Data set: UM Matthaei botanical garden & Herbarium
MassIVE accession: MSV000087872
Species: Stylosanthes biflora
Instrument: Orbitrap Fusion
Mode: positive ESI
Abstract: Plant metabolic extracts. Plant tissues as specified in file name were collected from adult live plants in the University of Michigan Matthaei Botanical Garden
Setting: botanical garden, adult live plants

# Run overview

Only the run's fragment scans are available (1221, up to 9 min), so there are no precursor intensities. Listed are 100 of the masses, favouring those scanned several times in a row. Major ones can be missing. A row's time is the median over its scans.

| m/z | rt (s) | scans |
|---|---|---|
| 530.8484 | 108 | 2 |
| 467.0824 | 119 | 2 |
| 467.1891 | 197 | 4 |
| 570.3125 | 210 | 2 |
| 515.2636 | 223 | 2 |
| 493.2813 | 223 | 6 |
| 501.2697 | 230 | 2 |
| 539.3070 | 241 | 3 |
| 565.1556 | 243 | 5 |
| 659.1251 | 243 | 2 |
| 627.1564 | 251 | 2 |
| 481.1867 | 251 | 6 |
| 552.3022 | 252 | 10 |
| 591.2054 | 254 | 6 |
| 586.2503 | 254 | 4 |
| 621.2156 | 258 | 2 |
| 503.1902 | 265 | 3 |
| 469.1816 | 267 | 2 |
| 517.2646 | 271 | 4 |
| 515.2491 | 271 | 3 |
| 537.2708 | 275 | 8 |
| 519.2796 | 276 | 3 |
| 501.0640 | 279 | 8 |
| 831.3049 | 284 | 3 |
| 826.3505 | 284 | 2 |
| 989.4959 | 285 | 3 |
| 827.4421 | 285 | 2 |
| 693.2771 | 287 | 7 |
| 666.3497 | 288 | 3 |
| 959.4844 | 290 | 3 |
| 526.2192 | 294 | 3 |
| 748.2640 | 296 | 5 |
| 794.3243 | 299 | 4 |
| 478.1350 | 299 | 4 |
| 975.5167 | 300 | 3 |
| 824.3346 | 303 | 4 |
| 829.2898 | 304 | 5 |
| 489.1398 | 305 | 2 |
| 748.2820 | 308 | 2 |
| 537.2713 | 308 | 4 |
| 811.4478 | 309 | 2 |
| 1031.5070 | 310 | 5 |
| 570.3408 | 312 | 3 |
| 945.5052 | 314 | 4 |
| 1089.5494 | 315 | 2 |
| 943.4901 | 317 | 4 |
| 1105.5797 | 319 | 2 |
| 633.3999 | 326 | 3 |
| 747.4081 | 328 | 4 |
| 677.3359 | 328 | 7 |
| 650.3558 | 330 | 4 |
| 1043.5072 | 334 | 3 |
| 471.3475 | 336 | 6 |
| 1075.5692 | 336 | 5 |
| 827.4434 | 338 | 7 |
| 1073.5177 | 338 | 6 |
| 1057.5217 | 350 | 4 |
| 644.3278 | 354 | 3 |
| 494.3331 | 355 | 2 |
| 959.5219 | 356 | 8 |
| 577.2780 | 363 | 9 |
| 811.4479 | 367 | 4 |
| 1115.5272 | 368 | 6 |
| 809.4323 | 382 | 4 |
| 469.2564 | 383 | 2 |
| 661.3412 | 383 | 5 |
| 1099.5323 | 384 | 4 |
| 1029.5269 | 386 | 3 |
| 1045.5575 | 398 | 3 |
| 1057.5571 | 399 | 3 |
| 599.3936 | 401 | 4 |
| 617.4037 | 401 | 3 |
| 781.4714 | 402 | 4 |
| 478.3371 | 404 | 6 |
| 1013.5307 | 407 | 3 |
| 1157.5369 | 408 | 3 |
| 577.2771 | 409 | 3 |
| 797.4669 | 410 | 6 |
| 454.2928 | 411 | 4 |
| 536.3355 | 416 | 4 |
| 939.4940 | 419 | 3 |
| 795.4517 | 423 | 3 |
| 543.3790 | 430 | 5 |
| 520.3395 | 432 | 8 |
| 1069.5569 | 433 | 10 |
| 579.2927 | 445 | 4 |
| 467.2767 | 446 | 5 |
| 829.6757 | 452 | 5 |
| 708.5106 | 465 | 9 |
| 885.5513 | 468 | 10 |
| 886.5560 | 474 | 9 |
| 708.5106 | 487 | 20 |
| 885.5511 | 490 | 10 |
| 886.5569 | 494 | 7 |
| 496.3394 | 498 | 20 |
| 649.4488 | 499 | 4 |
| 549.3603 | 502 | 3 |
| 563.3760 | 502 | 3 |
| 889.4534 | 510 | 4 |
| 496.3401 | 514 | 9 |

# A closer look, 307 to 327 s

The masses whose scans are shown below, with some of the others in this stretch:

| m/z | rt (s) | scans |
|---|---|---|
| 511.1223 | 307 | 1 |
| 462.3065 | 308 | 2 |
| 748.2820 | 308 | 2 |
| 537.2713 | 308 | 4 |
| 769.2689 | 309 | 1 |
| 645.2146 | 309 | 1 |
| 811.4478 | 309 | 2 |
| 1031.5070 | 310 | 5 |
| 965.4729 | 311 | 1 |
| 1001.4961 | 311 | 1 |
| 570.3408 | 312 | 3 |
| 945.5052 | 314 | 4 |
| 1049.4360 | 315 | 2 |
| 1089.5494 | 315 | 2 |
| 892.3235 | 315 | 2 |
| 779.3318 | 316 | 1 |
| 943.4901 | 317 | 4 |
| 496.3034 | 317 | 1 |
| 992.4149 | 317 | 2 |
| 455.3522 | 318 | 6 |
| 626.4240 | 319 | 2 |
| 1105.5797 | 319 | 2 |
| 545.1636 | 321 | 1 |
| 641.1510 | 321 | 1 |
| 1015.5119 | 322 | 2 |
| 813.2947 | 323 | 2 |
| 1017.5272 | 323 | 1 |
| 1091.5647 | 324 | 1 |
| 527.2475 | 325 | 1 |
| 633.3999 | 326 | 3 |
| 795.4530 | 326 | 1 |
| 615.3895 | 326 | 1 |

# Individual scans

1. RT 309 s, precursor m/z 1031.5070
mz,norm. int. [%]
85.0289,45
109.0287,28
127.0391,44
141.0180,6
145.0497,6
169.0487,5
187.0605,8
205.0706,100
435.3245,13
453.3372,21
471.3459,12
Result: Likely formula C50H78O22 ([M+H]+, ion C50H79O22+).
Assigned peaks: 85.0289 = C4H5O2+; 109.0287 = C6H5O2+; 127.0391 = C6H7O3+; 141.0180 = C6H5O4+; 145.0497 = C6H9O4+; 187.0605 = C8H11O5+; 205.0706 = C8H13O6+; 435.3245 = C30H43O2+; 453.3372 = C30H45O3+; 471.3459 = C30H47O4+

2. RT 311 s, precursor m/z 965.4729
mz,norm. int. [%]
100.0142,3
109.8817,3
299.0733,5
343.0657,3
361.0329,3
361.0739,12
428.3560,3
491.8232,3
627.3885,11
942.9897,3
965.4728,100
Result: The ion is C47H74NaO19+.
Assigned peaks: 299.0733 = C11H16NaO8+; 361.0739 = C12H18NaO11+; 965.4728 = precursor
Possible structures for C47H74O19 [M+Na]+ (probability): CC1(C)CCC2(C(=O)OC3OCC(O)C(O)C3O)C(O)CC3(C)C(=CCC4C5(C)CCC(OC6OC(C(=O)O)C(O)C(O)C6OC6OC(CO)C(O)C(O)C6O)C(C)(C)C5CCC43C)C2C1: 0.11; CC1(C)CCC2(C(=O)O)CCC3(C)C(=CCC4C5(C)CCC(OC6OC(C(=O)O)C(O)C(O)C6OC6OC(CO)C(O)C(O)C6OC6OCC(O)C(O)C6O)C(C)(CO)C5CCC43C)C2C1: 0.06; CC1(C)CCC2(C(=O)OC3OC(CO)C(O)C(O)C3O)CCC3C(=CCC4C3(C)CCC3C(C)(C)C(OC5OC(C(=O)O)C(O)C(O)C5OC5OC(CO)C(O)C(O)C5O)CCC34C)C2C1: 0.05; CCC(=O)OC1C(OC(C)=O)C2(CO)C(CC1(C)C)C1=CCC3C4(C)CCC(OC5OC(C(=O)O)C(O)C(O)C5OC5OC(CO)C(O)C(O)C5O)C(C)(C)C4CCC3(C)C1(C)C(O)C2O: 0.03; not listed: 0.75

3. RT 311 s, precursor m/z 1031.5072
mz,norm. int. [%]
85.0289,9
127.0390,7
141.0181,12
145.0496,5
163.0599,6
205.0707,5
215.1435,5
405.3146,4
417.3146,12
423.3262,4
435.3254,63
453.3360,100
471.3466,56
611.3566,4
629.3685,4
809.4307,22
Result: Likely formula C50H78O22 ([M+H]+, ion C50H79O22+).
Assigned peaks: 85.0289 = C4H5O2+; 127.0390 = C6H7O3+; 141.0181 = C6H5O4+; 145.0496 = C6H9O4+; 163.0599 = C6H11O5+; 205.0707 = C8H13O6+; 215.1435 = C15H19O+; 405.3146 = C29H41O+; 417.3146 = C30H41O+; 423.3262 = C29H43O2+; 435.3254 = C30H43O2+; 453.3360 = C30H45O3+; 471.3466 = C30H47O4+; 611.3566 = C36H51O8+; 629.3685 = C36H53O9+; 809.4307 = C42H65O15+

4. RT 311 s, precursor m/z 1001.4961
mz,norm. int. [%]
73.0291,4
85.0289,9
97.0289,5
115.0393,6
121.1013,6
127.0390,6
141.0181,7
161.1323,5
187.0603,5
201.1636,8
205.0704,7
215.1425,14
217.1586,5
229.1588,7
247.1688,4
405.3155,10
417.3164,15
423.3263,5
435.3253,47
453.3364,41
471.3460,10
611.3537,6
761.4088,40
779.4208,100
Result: Best ion formula, uncertain: C49H77O21+.
Assigned peaks: 73.0291 = C3H5O2+; 85.0289 = C4H5O2+; 97.0289 = C5H5O2+; 115.0393 = C5H7O3+; 121.1013 = C9H13+; 127.0390 = C6H7O3+; 141.0181 = C6H5O4+; 161.1323 = C12H17+; 187.0603 = C8H11O5+; 201.1636 = C15H21+; 205.0704 = C8H13O6+; 215.1425 = C15H19O+; 217.1586 = C15H21O+; 229.1588 = C16H21O+; 247.1688 = C16H23O2+; 405.3155 = C29H41O+; 417.3164 = C30H41O+; 423.3263 = C29H43O2+; 435.3253 = C30H43O2+; 453.3364 = C30H45O3+; 471.3460 = C30H47O4+; 761.4088 = C41H61O13+; 779.4208 = C41H63O14+

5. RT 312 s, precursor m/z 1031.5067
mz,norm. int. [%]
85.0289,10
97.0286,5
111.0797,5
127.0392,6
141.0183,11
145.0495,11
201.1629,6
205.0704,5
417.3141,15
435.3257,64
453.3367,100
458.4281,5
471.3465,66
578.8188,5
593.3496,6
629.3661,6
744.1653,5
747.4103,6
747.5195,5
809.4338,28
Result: Likely formula C50H78O22 ([M+H]+, ion C50H79O22+).
Assigned peaks: 85.0289 = C4H5O2+; 97.0286 = C5H5O2+; 111.0797 = C7H11O+; 127.0392 = C6H7O3+; 141.0183 = C6H5O4+; 145.0495 = C6H9O4+; 205.0704 = C8H13O6+; 417.3141 = C30H41O+; 435.3257 = C30H43O2+; 453.3367 = C30H45O3+; 471.3465 = C30H47O4+; 593.3496 = C36H49O7+; 629.3661 = C36H53O9+; 809.4338 = C42H65O15+

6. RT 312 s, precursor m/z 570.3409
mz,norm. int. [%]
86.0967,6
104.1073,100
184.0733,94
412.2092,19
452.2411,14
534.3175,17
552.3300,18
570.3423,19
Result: A weak lead: LPC 18:1;O3, C26H52NO10P, [M+H]+.
Assigned peaks: 86.0967 = C5H12N+; 104.1073 = C5H14NO+; 184.0733 = C5H15NO4P+; 412.2092 = C17H35NO8P+; 452.2411 = C20H39NO8P+; 534.3175 = C26H49NO8P+ (2 H2O lost); 552.3300 = C26H51NO9P+ (H2O lost); 570.3423 = precursor

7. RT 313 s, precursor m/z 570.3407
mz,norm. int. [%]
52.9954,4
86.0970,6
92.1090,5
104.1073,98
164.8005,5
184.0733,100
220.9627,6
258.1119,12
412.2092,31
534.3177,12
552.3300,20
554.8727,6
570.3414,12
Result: A weak lead: LPC 18:1;O3, C26H52NO10P, [M+H]+.
Assigned peaks: 86.0970 = C5H12N+; 104.1073 = C5H14NO+; 184.0733 = C5H15NO4P+; 258.1119 = C15H16NO3+; 412.2092 = C17H35NO8P+; 534.3177 = C26H49NO8P+ (2 H2O lost); 552.3300 = C26H51NO9P+ (H2O lost); 570.3414 = precursor

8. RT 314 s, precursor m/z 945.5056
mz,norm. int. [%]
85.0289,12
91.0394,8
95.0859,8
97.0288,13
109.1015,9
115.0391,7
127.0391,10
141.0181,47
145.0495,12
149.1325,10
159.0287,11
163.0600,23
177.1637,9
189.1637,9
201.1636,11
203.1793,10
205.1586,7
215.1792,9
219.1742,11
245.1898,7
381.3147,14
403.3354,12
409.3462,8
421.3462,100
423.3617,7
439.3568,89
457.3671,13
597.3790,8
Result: Likely formula C47H76O19 ([M+H]+, ion C47H77O19+).
Assigned peaks: 85.0289 = C4H5O2+; 91.0394 = C3H7O3+; 95.0859 = C7H11+; 97.0288 = C5H5O2+; 109.1015 = C8H13+; 115.0391 = C5H7O3+; 127.0391 = C6H7O3+; 141.0181 = C6H5O4+; 145.0495 = C6H9O4+; 149.1325 = C11H17+; 159.0287 = C6H7O5+; 163.0600 = C6H11O5+; 177.1637 = C13H21+; 189.1637 = C14H21+; 201.1636 = C15H21+; 203.1793 = C15H23+; 205.1586 = C14H21O+; 215.1792 = C16H23+; 219.1742 = C15H23O+; 245.1898 = C17H25O+; 381.3147 = C27H41O+; 403.3354 = C30H43+; 409.3462 = C29H45O+; 421.3462 = C30H45O+; 423.3617 = C30H47O+; 439.3568 = C30H47O2+; 457.3671 = C30H49O3+; 597.3790 = C36H53O7+
Possible structures for C47H76O19 [M+H]+ (probability): Kudzusaponin SA2, CC1(C)CC2C3=CCC4C5(C)CCC(OC6OC(C(=O)O)C(O)C(O)C6OC6OC(CO)C(O)C(O)C6O)C(C)(CO)C5CCC4(C)C3(C)CCC2(C)C(OC2OCC(O)C(O)C2O)C1O: 0.25; CC1(C)CC2C3=CCC4C5(C)CCC(OC6OC(C(=O)O)C(O)C(O)C6O)C(C)(CO)C5CCC4(C)C3(C)CCC2(C)C(OC2OCC(O)C(OC3OC(CO)C(O)C(O)C3O)C2O)C1O: 0.04; not listed: 0.71

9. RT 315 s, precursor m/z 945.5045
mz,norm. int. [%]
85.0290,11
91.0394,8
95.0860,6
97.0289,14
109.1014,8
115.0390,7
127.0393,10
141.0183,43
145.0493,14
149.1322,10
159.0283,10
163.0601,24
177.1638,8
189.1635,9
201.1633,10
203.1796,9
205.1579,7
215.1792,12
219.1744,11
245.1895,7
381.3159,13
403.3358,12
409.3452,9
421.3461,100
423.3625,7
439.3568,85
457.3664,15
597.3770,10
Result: Likely formula C47H76O19 ([M+H]+, ion C47H77O19+).
Assigned peaks: 85.0290 = C4H5O2+; 91.0394 = C3H7O3+; 95.0860 = C7H11+; 97.0289 = C5H5O2+; 109.1014 = C8H13+; 115.0390 = C5H7O3+; 127.0393 = C6H7O3+; 141.0183 = C6H5O4+; 145.0493 = C6H9O4+; 149.1322 = C11H17+; 159.0283 = C6H7O5+; 163.0601 = C6H11O5+; 177.1638 = C13H21+; 189.1635 = C14H21+; 201.1633 = C15H21+; 203.1796 = C15H23+; 205.1579 = C14H21O+; 215.1792 = C16H23+; 219.1744 = C15H23O+; 245.1895 = C17H25O+; 381.3159 = C27H41O+; 403.3358 = C30H43+; 409.3452 = C29H45O+; 421.3461 = C30H45O+; 423.3625 = C30H47O+; 439.3568 = C30H47O2+; 457.3664 = C30H49O3+; 597.3770 = C36H53O7+
Possible structures for C47H76O19 [M+H]+ (probability): Kudzusaponin SA2, CC1(C)CC2C3=CCC4C5(C)CCC(OC6OC(C(=O)O)C(O)C(O)C6OC6OC(CO)C(O)C(O)C6O)C(C)(CO)C5CCC4(C)C3(C)CCC2(C)C(OC2OCC(O)C(O)C2O)C1O: 0.15; not listed: 0.85

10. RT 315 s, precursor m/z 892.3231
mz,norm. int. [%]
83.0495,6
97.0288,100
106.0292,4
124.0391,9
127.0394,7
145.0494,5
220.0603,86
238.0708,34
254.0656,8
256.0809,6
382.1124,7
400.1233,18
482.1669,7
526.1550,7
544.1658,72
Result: Best ion formula, uncertain: C40H55NNaO20+. This ion alone may not settle the call.
Assigned peaks: 83.0495 = C5H7O+; 97.0288 = C5H5O2+; 106.0292 = C6H4NO+; 124.0391 = C6H6NO2+; 127.0394 = C6H7O3+; 145.0494 = C6H9O4+; 220.0603 = C11H10NO4+; 238.0708 = C11H12NO5+; 254.0656 = C11H12NO6+; 256.0809 = C11H14NO6+; 482.1669 = C22H28NO11+

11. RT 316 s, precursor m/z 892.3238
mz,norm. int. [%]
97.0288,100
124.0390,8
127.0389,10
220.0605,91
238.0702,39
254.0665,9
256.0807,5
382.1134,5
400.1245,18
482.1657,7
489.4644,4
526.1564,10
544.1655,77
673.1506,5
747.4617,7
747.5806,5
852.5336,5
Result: Best ion formula, uncertain: C40H55NNaO20+. This ion alone may not settle the call.
Assigned peaks: 97.0288 = C5H5O2+; 124.0390 = C6H6NO2+; 127.0389 = C6H7O3+; 220.0605 = C11H10NO4+; 238.0702 = C11H12NO5+; 254.0665 = C11H12NO6+; 382.1134 = C17H20NO9+; 400.1245 = C17H22NO10+

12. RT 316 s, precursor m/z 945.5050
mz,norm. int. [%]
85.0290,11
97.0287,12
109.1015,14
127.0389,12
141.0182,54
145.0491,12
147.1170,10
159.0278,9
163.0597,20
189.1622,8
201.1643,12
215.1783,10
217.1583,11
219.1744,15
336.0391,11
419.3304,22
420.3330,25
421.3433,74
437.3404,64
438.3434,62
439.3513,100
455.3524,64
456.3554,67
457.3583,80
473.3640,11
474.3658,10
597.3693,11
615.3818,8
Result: Best ion formula, uncertain: C47H77O19+.

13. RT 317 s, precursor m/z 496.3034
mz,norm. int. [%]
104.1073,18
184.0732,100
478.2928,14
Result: Lipid PC 15:0 (C23H46NO8P, [M+H]+); chains and positions are not fixed.
Assigned peaks: 104.1073 = C5H14NO+; 184.0732 = C5H15NO4P+; 478.2928 = C23H45NO7P+ (H2O lost)

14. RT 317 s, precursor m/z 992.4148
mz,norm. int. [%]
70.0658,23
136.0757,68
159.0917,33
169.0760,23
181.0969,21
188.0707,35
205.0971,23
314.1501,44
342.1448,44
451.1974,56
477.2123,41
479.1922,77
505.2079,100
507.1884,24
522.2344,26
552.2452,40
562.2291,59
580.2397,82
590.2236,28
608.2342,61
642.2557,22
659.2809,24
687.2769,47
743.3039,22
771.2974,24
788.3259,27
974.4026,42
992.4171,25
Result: Level 2: Legumenin | C50H57N9O13 | [M+H]+ | CC(C)C1NC(=O)C2NC(=O)C(Cc3ccc(O)cc3)NC(=O)C3CCCN3C(=O)C3CC(Oc4ccc(cc4)CC(NC1=O)C(=O)NC(C(C)O)C(=O)NC(C(=O)O)Cc1cn2c2ccccc12)C(=O)N3.
Assigned peaks: 70.0658 = C4H8N+ pyrrolinium (proline/pyrrolidine immonium); 136.0757 = C8H10NO+ tyrosine immonium; 159.0917 = C10H11N2+ tryptophan immonium; 169.0760 = C11H9N2+; 181.0969 = C9H13N2O2+; 188.0707 = C11H10NO2+; 205.0971 = C11H13N2O2+; 314.1501 = C17H20N3O3+; 974.4026 = C50H56N9O12+ (H2O lost); 992.4171 = precursor

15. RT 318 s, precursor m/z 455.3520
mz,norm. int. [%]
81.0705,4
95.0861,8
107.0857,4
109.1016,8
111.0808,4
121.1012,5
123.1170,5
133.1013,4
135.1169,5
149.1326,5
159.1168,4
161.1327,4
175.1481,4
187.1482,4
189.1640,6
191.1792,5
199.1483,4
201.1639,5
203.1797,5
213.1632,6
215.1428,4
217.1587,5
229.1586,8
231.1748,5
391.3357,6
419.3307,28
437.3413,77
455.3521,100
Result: The ion is C30H47O3+. Possibly formed in the source.
Assigned peaks: 81.0705 = C6H9+; 95.0861 = C7H11+; 107.0857 = C8H11+; 109.1016 = C8H13+; 111.0808 = C7H11O+; 121.1012 = C9H13+; 123.1170 = C9H15+; 133.1013 = C10H13+; 135.1169 = C10H15+; 149.1326 = C11H17+; 159.1168 = C12H15+; 161.1327 = C12H17+; 175.1481 = C13H19+; 187.1482 = C14H19+; 189.1640 = C14H21+; 191.1792 = C14H23+; 199.1483 = C15H19+; 201.1639 = C15H21+; 203.1797 = C15H23+; 213.1632 = C16H21+; 215.1428 = C15H19O+; 217.1587 = C15H21O+; 229.1586 = C16H21O+; 231.1748 = C16H23O+; 391.3357 = C29H43+ (CH2O2 + H2O lost); 419.3307 = C30H43O+ (2 H2O lost); 437.3413 = C30H45O2+ (H2O lost); 455.3521 = precursor

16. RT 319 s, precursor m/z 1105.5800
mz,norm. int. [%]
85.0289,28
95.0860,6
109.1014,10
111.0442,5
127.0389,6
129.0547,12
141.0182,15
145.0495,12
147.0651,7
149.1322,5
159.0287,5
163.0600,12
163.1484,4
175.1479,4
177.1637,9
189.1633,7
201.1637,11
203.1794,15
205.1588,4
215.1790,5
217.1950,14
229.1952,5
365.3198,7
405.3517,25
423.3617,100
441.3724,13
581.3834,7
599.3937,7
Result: Likely formula C54H88O23 ([M+H]+, ion C54H89O23+). Class: Prenol lipids.
Assigned peaks: 85.0289 = C4H5O2+; 95.0860 = C7H11+; 109.1014 = C8H13+; 111.0442 = C6H7O2+; 127.0389 = C6H7O3+; 129.0547 = C6H9O3+; 141.0182 = C6H5O4+; 145.0495 = C6H9O4+; 147.0651 = C6H11O4+; 149.1322 = C11H17+; 159.0287 = C6H7O5+; 163.0600 = C6H11O5+; 163.1484 = C12H19+; 175.1479 = C13H19+; 177.1637 = C13H21+; 189.1633 = C14H21+; 201.1637 = C15H21+; 203.1794 = C15H23+; 205.1588 = C14H21O+; 215.1790 = C16H23+; 217.1950 = C16H25+; 229.1952 = C17H25+; 365.3198 = C27H41+; 405.3517 = C30H45+; 423.3617 = C30H47O+; 441.3724 = C30H49O2+
Possible structures for C54H88O23 [M+H]+ (probability): Primulic acid, CC1OC(OC2C(OC3CCC4(C)C(CCC5(C)C4CC=C4C6CC(C)(C)CCC6(CO)C(O)CC45C)C3(C)C)OC(C(=O)O)C(OC3OC(COC4OC(CO)C(O)C(O)C4O)C(O)C(O)C3O)C2O)C(O)C(O)C1O: 0.26; CC1OC(OC2C(OC3OC(CO)C(O)C(O)C3OC3OC(CO)C(O)C(O)C3O)OC(C(=O)OC3CCC4(C)C(CCC5(C)C4CC=C4C6CC(C)(C)CCC6(CO)C(O)CC45C)C3(C)C)C(O)C2O)C(O)C(O)C1O: 0.06; not listed: 0.68

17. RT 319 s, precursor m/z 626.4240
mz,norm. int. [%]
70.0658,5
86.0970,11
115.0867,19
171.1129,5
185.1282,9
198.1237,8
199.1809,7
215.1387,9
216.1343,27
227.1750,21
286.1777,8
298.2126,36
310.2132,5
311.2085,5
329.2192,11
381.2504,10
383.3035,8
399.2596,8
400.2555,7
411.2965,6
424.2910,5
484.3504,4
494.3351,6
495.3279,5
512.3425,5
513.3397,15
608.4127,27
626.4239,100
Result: Likely formula C30H55N7O7 ([M+H]+, ion C30H56N7O7+). Class: Carboxylic acids and derivatives.
Assigned peaks: 70.0658 = C4H8N+; 86.0970 = C5H12N+; 115.0867 = C5H11N2O+; 171.1129 = C8H15N2O2+; 185.1282 = C9H17N2O2+; 198.1237 = C9H16N3O2+; 199.1809 = C11H23N2O+; 215.1387 = C10H19N2O3+; 216.1343 = C9H18N3O3+; 227.1750 = C12H23N2O2+; 298.2126 = C15H28N3O3+; 310.2132 = C16H28N3O3+; 311.2085 = C15H27N4O3+; 329.2192 = C15H29N4O4+; 381.2504 = C19H33N4O4+; 399.2596 = C19H35N4O5+; 400.2555 = C18H34N5O5+; 411.2965 = C21H39N4O4+; 424.2910 = C21H38N5O4+; 484.3504 = C24H46N5O5+; 494.3351 = C25H44N5O5+; 495.3279 = C24H43N6O5+; 512.3425 = C25H46N5O6+; 513.3397 = C24H45N6O6+; 608.4127 = C30H54N7O6+ (H2O lost); 626.4239 = precursor

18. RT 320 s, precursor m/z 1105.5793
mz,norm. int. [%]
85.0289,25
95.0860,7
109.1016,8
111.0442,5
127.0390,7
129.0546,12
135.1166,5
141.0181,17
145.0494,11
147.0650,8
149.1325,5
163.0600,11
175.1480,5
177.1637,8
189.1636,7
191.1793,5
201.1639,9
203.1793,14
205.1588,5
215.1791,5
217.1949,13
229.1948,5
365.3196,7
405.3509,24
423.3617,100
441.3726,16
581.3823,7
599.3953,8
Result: Likely formula C54H88O23 ([M+H]+, ion C54H89O23+). Class: Prenol lipids.
Assigned peaks: 85.0289 = C4H5O2+; 95.0860 = C7H11+; 109.1016 = C8H13+; 111.0442 = C6H7O2+; 127.0390 = C6H7O3+; 129.0546 = C6H9O3+; 135.1166 = C10H15+; 141.0181 = C6H5O4+; 145.0494 = C6H9O4+; 147.0650 = C6H11O4+; 149.1325 = C11H17+; 163.0600 = C6H11O5+; 175.1480 = C13H19+; 177.1637 = C13H21+; 189.1636 = C14H21+; 191.1793 = C14H23+; 201.1639 = C15H21+; 203.1793 = C15H23+; 205.1588 = C14H21O+; 215.1791 = C16H23+; 217.1949 = C16H25+; 229.1948 = C17H25+; 365.3196 = C27H41+; 405.3509 = C30H45+; 423.3617 = C30H47O+; 441.3726 = C30H49O2+
Possible structures for C54H88O23 [M+H]+ (probability): Primulic acid, CC1OC(OC2C(OC3CCC4(C)C(CCC5(C)C4CC=C4C6CC(C)(C)CCC6(CO)C(O)CC45C)C3(C)C)OC(C(=O)O)C(OC3OC(COC4OC(CO)C(O)C(O)C4O)C(O)C(O)C3O)C2O)C(O)C(O)C1O: 0.26; CC1OC(OC2C(OC3OC(CO)C(O)C(O)C3OC3OC(CO)C(O)C(O)C3O)OC(C(=O)OC3CCC4(C)C(CCC5(C)C4CC=C4C6CC(C)(C)CCC6(CO)C(O)CC45C)C3(C)C)C(O)C2O)C(O)C(O)C1O: 0.06; not listed: 0.68

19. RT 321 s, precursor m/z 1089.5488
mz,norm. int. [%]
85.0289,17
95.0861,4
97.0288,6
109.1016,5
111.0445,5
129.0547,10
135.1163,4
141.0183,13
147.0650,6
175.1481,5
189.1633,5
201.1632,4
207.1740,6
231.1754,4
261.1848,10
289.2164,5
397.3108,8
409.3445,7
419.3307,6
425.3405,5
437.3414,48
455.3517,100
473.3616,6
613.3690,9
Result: Likely formula C53H84O23 ([M+H]+, ion C53H85O23+). Class: Prenol lipids.
Assigned peaks: 85.0289 = C4H5O2+; 95.0861 = C7H11+; 97.0288 = C5H5O2+; 109.1016 = C8H13+; 111.0445 = C6H7O2+; 129.0547 = C6H9O3+; 135.1163 = C10H15+; 141.0183 = C6H5O4+; 147.0650 = C6H11O4+; 175.1481 = C13H19+; 189.1633 = C14H21+; 201.1632 = C15H21+; 207.1740 = C14H23O+; 231.1754 = C16H23O+; 261.1848 = C17H25O2+; 289.2164 = C19H29O2+; 397.3108 = C27H41O2+; 419.3307 = C30H43O+; 425.3405 = C29H45O2+; 437.3414 = C30H45O2+; 455.3517 = C30H47O3+; 473.3616 = C30H49O4+

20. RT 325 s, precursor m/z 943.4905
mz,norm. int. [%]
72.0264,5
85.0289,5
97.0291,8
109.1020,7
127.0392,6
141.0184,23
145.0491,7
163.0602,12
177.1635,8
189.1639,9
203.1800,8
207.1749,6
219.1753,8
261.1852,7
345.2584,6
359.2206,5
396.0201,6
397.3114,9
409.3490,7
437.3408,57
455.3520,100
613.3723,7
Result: [M+H]+ of C47H74O19; a weak lead is CC1(C)CCC2(C(=O)O)CCC3(C)C(=CCC4C5(C)CCC(OC6OC(C(=O)O)C(O)C(O)C6OC6OC(CO)C(O)C(O)C6OC6OCC(O)C(O)C6O)C(C)(CO)C5CCC43C)C2C1 or something close to it. Class: Prenol lipids.
Assigned peaks: 85.0289 = C4H5O2+; 97.0291 = C5H5O2+; 109.1020 = C8H13+; 127.0392 = C6H7O3+; 141.0184 = C6H5O4+; 145.0491 = C6H9O4+; 163.0602 = C6H11O5+; 177.1635 = C13H21+; 189.1639 = C14H21+; 203.1800 = C15H23+; 207.1749 = C14H23O+; 219.1753 = C15H23O+; 261.1852 = C17H25O2+; 345.2584 = C26H33+; 359.2206 = C22H31O4+; 397.3114 = C27H41O2+; 409.3490 = C29H45O+; 437.3408 = C30H45O2+; 455.3520 = C30H47O3+; 613.3723 = C36H53O8+
Possible structures for C47H74O19 [M+H]+ (probability): CC1(C)CCC2(C(=O)O)CCC3(C)C(=CCC4C5(C)CCC(OC6OC(C(=O)O)C(O)C(O)C6OC6OC(CO)C(O)C(O)C6OC6OCC(O)C(O)C6O)C(C)(CO)C5CCC43C)C2C1: 0.17; CC1(C)CCC2(C(=O)OC3OC(CO)C(O)C(O)C3O)CCC3(C)C(=CCC4C5(C)CCC(OC6OC(C(=O)O)C(O)C(OC7OCC(O)C(O)C7O)C6O)C(C)(CO)C5CCC43C)C2C1: 0.05; not listed: 0.78

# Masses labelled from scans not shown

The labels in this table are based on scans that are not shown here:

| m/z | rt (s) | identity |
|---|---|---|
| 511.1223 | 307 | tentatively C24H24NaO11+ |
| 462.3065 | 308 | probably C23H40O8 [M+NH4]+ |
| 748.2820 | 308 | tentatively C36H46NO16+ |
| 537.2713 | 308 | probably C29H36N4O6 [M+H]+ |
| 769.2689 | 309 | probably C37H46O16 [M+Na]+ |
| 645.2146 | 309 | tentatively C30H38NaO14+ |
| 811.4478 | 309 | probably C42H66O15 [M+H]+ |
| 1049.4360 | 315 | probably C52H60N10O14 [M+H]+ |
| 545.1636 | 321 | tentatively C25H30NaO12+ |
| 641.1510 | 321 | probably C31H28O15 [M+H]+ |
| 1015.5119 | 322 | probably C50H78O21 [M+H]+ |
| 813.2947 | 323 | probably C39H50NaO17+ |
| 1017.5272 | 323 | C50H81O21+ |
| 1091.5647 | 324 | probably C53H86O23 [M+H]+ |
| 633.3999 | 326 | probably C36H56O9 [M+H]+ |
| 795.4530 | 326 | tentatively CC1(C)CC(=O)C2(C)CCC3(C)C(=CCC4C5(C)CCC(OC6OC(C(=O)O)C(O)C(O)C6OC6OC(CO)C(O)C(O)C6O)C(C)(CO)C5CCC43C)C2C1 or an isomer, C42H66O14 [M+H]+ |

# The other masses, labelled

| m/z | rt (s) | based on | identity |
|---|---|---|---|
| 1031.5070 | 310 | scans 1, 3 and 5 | probably C50H78O22 [M+H]+ |
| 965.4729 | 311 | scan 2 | C47H74NaO19+ |
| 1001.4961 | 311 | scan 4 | tentatively C49H77O21+ |
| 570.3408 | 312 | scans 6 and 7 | tentatively LPC 18:1;O3, C26H52NO10P [M+H]+ |
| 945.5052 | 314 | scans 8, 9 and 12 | probably C47H76O19 [M+H]+ |
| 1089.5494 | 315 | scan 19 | probably C53H84O23 [M+H]+ |
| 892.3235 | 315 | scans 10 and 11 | tentatively C40H55NNaO20+ |
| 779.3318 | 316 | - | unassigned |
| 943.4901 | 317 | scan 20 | tentatively CC1(C)CCC2(C(=O)O)CCC3(C)C(=CCC4C5(C)CCC(OC6OC(C(=O)O)C(O)C(O)C6OC6OC(CO)C(O)C(O)C6OC6OCC(O)C(O)C6O)C(C)(CO)C5CCC43C)C2C1 or an isomer, C47H74O19 [M+H]+ |
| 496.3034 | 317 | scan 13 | PC 15:0, C23H46NO8P [M+H]+ |
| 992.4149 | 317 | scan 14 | putatively Legumenin, C50H57N9O13 [M+H]+ |
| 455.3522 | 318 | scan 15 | C30H47O3+ |
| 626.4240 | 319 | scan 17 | probably C30H55N7O7 [M+H]+ |
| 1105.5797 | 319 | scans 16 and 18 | probably C54H88O23 [M+H]+ |
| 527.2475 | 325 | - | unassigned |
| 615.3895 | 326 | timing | probably [M+H-H2O]+ of the molecule that gives 633.3999 (C36H56O9) |

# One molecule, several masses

- At 326 s, 2 masses probably come from one molecule, C36H56O9: 633.3999 [M+H]+ and 615.3895 [M+H-H2O]+.